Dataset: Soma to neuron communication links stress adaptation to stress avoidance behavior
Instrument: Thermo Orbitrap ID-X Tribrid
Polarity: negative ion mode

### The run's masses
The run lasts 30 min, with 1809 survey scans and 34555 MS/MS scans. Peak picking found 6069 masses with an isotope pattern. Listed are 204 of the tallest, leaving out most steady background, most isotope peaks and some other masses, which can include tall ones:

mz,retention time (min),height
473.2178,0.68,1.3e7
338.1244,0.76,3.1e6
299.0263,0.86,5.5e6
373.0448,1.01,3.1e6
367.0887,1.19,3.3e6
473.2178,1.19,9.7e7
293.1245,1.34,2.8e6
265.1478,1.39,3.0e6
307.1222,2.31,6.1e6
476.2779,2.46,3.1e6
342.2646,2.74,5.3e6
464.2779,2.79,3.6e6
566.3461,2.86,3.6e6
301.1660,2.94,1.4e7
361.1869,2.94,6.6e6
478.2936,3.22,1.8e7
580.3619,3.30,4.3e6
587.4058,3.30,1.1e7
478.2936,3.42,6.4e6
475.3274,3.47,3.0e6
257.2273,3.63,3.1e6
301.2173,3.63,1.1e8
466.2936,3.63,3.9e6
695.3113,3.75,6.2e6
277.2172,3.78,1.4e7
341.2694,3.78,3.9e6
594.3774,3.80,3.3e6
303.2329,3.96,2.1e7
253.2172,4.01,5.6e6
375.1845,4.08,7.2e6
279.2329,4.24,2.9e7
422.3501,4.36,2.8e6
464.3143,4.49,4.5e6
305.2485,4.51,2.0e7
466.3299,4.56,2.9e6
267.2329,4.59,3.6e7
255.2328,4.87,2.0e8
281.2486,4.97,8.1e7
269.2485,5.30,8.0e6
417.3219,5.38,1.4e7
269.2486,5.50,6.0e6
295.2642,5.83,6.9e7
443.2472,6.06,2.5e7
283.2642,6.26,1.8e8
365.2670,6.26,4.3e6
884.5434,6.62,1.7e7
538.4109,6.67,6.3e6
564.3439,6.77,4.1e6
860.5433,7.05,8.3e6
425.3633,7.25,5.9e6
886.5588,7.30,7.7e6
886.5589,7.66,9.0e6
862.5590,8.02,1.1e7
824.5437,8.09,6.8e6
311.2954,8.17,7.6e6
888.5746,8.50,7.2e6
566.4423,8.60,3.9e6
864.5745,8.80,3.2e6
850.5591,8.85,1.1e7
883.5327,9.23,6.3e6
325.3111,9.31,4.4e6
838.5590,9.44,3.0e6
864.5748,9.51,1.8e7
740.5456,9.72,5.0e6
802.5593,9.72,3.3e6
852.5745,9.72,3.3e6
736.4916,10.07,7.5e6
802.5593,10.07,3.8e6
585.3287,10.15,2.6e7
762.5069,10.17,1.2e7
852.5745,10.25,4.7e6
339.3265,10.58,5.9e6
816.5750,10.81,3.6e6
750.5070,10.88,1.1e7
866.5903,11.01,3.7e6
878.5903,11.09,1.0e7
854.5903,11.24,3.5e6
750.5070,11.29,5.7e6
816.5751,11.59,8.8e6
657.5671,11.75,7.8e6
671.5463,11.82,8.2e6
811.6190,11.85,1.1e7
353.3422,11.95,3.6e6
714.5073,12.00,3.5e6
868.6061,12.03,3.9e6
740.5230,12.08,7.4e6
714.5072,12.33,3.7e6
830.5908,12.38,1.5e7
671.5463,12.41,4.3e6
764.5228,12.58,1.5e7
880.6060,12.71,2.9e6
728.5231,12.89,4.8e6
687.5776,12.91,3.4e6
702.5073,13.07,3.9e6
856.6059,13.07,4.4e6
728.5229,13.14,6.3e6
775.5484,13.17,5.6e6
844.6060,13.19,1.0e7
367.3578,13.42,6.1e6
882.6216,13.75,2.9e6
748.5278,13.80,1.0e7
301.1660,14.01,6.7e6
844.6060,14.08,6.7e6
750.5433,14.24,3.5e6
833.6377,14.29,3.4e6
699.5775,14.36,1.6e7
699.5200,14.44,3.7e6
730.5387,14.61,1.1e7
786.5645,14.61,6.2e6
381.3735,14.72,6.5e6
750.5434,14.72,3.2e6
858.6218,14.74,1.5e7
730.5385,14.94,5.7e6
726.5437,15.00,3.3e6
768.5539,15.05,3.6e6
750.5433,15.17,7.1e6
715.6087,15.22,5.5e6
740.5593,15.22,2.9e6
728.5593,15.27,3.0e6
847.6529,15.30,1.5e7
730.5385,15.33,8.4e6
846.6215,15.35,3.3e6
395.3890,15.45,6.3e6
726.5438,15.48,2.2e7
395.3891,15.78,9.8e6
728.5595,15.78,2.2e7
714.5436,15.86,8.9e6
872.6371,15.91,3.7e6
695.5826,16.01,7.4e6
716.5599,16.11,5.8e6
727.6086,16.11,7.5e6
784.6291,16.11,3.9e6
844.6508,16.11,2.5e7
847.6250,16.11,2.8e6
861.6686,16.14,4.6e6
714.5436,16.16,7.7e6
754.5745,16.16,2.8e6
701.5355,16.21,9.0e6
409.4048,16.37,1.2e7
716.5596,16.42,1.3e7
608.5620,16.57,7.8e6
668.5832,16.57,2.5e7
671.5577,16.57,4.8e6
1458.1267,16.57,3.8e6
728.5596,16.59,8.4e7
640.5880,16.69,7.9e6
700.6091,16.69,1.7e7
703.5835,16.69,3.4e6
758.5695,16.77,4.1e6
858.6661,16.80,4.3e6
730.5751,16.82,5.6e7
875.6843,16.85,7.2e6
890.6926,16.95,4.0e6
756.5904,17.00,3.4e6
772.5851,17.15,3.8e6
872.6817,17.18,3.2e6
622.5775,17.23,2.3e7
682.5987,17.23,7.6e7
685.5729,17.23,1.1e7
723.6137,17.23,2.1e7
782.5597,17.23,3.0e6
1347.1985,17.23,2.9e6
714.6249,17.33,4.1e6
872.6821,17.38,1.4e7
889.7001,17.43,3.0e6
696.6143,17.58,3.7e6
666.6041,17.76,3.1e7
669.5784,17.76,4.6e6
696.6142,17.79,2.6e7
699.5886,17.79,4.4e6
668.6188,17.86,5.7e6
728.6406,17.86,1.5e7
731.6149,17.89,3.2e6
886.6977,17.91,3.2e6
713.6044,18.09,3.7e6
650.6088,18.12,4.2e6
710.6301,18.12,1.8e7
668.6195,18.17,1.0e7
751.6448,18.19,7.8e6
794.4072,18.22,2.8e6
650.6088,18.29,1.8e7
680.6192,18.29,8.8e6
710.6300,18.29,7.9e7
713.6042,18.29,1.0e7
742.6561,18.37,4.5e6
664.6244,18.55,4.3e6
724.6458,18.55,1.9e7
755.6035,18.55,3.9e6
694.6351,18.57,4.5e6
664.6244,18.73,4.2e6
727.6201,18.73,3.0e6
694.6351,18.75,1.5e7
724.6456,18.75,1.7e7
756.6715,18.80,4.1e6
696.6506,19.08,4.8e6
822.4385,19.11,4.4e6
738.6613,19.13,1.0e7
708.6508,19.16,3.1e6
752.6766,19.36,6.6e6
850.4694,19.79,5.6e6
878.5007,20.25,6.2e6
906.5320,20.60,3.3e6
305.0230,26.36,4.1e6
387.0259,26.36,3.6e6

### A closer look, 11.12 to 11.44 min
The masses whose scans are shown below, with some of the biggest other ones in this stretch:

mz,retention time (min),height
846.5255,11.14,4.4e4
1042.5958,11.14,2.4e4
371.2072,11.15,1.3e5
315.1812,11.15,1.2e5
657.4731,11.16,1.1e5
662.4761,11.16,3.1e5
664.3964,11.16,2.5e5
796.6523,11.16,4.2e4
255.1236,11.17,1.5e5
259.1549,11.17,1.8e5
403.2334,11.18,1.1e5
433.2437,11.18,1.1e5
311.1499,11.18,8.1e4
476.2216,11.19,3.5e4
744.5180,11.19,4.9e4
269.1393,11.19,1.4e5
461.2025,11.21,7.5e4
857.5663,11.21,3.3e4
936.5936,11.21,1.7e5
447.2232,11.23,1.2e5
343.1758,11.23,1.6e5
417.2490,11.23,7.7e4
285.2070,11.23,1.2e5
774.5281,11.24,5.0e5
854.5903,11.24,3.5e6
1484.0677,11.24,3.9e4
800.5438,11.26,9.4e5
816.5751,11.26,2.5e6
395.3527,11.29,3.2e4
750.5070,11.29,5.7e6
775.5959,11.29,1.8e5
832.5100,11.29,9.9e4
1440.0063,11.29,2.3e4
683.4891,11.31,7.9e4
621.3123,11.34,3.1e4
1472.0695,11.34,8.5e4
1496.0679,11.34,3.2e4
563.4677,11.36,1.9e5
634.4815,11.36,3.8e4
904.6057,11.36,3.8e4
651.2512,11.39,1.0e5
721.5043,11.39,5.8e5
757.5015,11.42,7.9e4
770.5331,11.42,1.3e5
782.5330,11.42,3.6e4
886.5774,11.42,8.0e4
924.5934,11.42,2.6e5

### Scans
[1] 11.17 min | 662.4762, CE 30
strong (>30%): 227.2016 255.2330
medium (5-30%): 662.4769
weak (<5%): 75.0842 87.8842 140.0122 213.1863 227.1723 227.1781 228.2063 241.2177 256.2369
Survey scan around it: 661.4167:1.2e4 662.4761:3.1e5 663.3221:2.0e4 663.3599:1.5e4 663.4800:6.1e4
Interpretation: Level 3: PE 14:0_16:0 | C35H70NO8P | [M-H]-.
Peaks:
  m/z 140.0122 C2H7NO4P-
  m/z 227.2016 C14H27O2-
  m/z 255.2330 C16H31O2-
  m/z 662.4769 precursor

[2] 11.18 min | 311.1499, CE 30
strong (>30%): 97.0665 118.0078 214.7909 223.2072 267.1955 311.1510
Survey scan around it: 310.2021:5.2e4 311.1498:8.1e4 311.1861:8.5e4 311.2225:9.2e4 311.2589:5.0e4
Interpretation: Best ion formula, uncertain: C16H23O6-. Another ion of the same compound would help confirm this. The spectrum may be mixed.

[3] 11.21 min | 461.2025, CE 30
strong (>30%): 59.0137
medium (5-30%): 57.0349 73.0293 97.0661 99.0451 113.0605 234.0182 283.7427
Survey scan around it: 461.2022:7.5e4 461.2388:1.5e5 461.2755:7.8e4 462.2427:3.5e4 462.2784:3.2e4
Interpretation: Ion formula C21H33O11-; adduct and structure open. Confidence 0.99.
Peaks:
  m/z 57.0349 C3H5O-
  m/z 59.0137 C2H3O2-
  m/z 73.0293 C3H5O2-
  m/z 97.0661 C6H9O-
  m/z 99.0451 C5H7O2-
  m/z 113.0605 C6H9O2-

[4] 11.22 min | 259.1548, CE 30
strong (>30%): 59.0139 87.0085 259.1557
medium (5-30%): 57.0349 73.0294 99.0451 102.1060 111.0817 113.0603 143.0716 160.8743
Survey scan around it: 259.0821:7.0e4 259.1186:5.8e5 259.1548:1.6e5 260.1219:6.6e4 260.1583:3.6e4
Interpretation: Ion formula C13H23O5-; adduct and structure open. Confidence 1.00.
Peaks:
  m/z 57.0349 C3H5O-
  m/z 59.0139 C2H3O2-
  m/z 73.0294 C3H5O2-
  m/z 87.0085 C3H3O3-
  m/z 99.0451 C5H7O2-
  m/z 111.0817 C7H11O-
  m/z 113.0603 C6H9O2-
  m/z 143.0716 C7H11O3-
  m/z 259.1557 precursor

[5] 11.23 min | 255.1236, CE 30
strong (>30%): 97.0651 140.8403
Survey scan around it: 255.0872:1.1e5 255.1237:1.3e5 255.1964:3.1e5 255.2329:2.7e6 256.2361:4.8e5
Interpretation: Ion formula C13H19O5-; adduct and structure open. Another ion of the same compound would help confirm this. Confidence 0.94.
Peaks:
  m/z 97.0651 C6H9O-

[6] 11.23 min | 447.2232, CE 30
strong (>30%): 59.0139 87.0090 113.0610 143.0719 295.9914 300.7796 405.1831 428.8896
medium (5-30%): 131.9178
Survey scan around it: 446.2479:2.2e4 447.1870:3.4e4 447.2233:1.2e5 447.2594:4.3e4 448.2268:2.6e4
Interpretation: Ion formula C21H35O10-; adduct and structure open. Confidence 0.95.
Peaks:
  m/z 59.0139 C2H3O2-
  m/z 87.0090 C3H3O3-
  m/z 113.0610 C6H9O2-
  m/z 143.0719 C7H11O3-

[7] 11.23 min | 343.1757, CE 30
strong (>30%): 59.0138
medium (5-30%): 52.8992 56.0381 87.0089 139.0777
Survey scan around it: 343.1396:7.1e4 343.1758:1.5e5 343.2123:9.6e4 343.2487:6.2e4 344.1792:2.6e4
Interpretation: Ion formula C17H27O7-; adduct and structure open. Confidence 0.94.
Peaks:
  m/z 59.0138 C2H3O2-
  m/z 87.0089 C3H3O3-

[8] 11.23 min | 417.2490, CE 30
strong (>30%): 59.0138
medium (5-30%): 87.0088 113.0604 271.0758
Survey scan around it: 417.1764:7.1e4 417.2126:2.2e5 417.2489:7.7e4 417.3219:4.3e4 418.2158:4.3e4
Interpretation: Ion formula C21H37O8-; adduct and structure open. Confidence 0.95.
Peaks:
  m/z 59.0138 C2H3O2-
  m/z 87.0088 C3H3O3-
  m/z 113.0604 C6H9O2-

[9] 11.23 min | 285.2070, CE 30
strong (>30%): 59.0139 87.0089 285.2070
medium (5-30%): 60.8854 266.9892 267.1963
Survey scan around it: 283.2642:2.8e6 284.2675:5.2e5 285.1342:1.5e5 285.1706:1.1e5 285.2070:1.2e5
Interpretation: Ion formula C16H29O4-; adduct and structure open. Confidence 0.98.
Peaks:
  m/z 59.0139 C2H3O2-
  m/z 87.0089 C3H3O3-
  m/z 267.1963 C16H27O3-
  m/z 285.2070 precursor

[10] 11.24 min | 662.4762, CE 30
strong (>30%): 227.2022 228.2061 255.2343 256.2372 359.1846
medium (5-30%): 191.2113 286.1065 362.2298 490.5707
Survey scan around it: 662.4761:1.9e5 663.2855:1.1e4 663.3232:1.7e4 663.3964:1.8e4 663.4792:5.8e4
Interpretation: Ion C35H69NO8P-, likely [M-H]- of C35H70NO8P; structure open. Confidence 0.91. Likely class: Glycerophospholipids.
Peaks:
  m/z 227.2022 C14H27O2-
  m/z 286.1065 C9H21NO7P-
  m/z 359.1846 C14H32O8P-

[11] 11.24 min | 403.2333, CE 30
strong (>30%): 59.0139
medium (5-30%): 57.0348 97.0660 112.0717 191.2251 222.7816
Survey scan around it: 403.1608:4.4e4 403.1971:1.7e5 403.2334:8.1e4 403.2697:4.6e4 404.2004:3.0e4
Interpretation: Ion formula C20H35O8-; adduct and structure open. Confidence 0.95.
Peaks:
  m/z 57.0348 C3H5O-
  m/z 59.0139 C2H3O2-
  m/z 97.0660 C6H9O-

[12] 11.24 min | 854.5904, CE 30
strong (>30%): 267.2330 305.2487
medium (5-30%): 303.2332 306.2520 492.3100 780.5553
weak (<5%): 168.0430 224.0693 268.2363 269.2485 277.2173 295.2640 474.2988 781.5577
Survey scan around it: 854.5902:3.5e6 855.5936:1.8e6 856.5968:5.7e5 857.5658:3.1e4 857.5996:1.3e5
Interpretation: [M+CH3COO]- of PC 17:1_20:3, C45H82NO8P (rule-based lipid annotation). Chain lengths come from the fragments; sn-positions and double-bond positions are open.
Peaks:
  m/z 267.2330 C17H31O2-
  m/z 303.2332 C20H31O2-
  m/z 305.2487 C20H33O2-
  m/z 492.3100 C24H47NO7P-
  m/z 780.5553 C44H79NO8P-

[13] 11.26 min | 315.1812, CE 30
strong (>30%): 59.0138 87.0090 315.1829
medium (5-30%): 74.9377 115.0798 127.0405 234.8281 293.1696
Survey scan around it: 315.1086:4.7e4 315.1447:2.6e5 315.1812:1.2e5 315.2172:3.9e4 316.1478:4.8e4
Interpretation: Ion formula C16H27O6-; adduct and structure open. Confidence 0.99.
Peaks:
  m/z 59.0138 C2H3O2-
  m/z 87.0090 C3H3O3-
  m/z 127.0405 C6H7O3-
  m/z 315.1829 precursor

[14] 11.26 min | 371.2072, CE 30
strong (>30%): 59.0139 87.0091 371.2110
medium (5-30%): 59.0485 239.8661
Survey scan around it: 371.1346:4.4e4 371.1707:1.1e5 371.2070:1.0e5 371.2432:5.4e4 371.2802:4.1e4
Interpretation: Ion formula C19H31O7-; adduct and structure open. Confidence 0.91.
Peaks:
  m/z 59.0139 C2H3O2-
  m/z 87.0091 C3H3O3-
  m/z 371.2110 precursor

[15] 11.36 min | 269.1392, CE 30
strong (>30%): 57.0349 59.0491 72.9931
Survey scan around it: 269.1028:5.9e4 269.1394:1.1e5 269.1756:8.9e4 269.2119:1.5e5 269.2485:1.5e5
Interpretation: Best ion formula, uncertain: C14H21O5-. Confidence 0.78. The spectrum may be mixed.
Peaks:
  m/z 57.0349 C3H5O-
  m/z 72.9931 C2HO3-

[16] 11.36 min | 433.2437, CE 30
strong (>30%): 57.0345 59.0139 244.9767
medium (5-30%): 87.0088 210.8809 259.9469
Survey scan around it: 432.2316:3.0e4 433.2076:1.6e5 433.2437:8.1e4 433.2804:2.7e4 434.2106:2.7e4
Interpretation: Best ion formula, uncertain: C21H37O9-. Confidence 0.62. The spectrum may be mixed.
Peaks:
  m/z 57.0345 C3H5O-
  m/z 59.0139 C2H3O2-
  m/z 87.0088 C3H3O3-

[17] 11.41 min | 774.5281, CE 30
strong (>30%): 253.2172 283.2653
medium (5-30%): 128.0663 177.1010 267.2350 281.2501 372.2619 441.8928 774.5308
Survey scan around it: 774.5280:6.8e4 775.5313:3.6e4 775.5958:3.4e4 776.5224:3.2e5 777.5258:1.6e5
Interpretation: Ion C41H77NO10P-, likely [M-H]- of C41H78NO10P; structure open.

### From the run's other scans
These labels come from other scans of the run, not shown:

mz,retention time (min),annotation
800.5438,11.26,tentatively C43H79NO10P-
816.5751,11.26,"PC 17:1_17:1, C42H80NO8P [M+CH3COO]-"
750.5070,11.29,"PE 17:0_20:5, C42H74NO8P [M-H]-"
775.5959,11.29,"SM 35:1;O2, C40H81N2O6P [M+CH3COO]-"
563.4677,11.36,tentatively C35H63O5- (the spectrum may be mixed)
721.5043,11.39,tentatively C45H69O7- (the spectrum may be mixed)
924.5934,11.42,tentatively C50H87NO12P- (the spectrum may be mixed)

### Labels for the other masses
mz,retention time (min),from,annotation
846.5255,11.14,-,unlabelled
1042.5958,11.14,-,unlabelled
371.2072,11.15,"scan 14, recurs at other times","C19H31O7- (perhaps background, or a peak's tail)"
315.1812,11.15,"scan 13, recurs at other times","C16H27O6- (perhaps background, or a peak's tail)"
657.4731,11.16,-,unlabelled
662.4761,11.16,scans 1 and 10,"PE 14:0_16:0, C35H70NO8P [M-H]-"
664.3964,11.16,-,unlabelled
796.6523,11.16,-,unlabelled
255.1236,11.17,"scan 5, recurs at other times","probably C13H19O5- (perhaps background, or a peak's tail)"
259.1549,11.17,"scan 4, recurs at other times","C13H23O5- (perhaps background, or a peak's tail)"
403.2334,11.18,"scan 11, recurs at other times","C20H35O8- (perhaps background, or a peak's tail)"
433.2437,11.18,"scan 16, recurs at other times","tentatively C21H37O9- (the spectrum may be mixed) (perhaps background, or a peak's tail)"
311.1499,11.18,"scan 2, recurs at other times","tentatively C16H23O6- (the spectrum may be mixed) (perhaps background, or a peak's tail)"
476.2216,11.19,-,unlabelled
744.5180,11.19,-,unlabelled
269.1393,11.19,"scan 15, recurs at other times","tentatively C14H21O5- (the spectrum may be mixed) (perhaps background, or a peak's tail)"
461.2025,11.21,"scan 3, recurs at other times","C21H33O11- (perhaps background, or a peak's tail)"
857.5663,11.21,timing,probably [M+NO3]- of the molecule that gives 854.5903 (PC 17:1_20:3)
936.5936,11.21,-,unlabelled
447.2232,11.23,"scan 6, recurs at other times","C21H35O10- (perhaps background, or a peak's tail)"
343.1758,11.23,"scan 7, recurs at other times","C17H27O7- (perhaps background, or a peak's tail)"
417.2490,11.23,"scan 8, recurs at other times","C21H37O8- (perhaps background, or a peak's tail)"
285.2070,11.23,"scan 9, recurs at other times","C16H29O4- (perhaps background, or a peak's tail)"
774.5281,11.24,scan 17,probably C41H78NO10P [M-H]-
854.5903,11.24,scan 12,"PC 17:1_20:3, C45H82NO8P [M+CH3COO]-"
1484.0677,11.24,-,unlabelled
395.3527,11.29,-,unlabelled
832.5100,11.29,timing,probably [M-H+CH3COONa]- of the molecule that gives 750.5070 (PE 17:0_20:5)
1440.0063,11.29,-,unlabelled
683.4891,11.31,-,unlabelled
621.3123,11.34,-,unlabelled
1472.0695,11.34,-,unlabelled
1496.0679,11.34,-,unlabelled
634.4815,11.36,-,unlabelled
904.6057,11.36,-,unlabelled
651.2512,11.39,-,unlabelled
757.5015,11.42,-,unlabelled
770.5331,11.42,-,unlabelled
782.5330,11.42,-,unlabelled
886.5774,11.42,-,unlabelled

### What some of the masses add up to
- At 11.24 min, 2 masses probably come from one molecule, PC 17:1_20:3 (C45H82NO8P): 854.5903 [M+CH3COO]- and 857.5663 [M+NO3]-.
- At 11.29 min, 2 masses probably come from one molecule, PE 17:0_20:5 (C42H74NO8P): 750.5070 [M-H]- and 832.5100 [M-H+CH3COONa]-.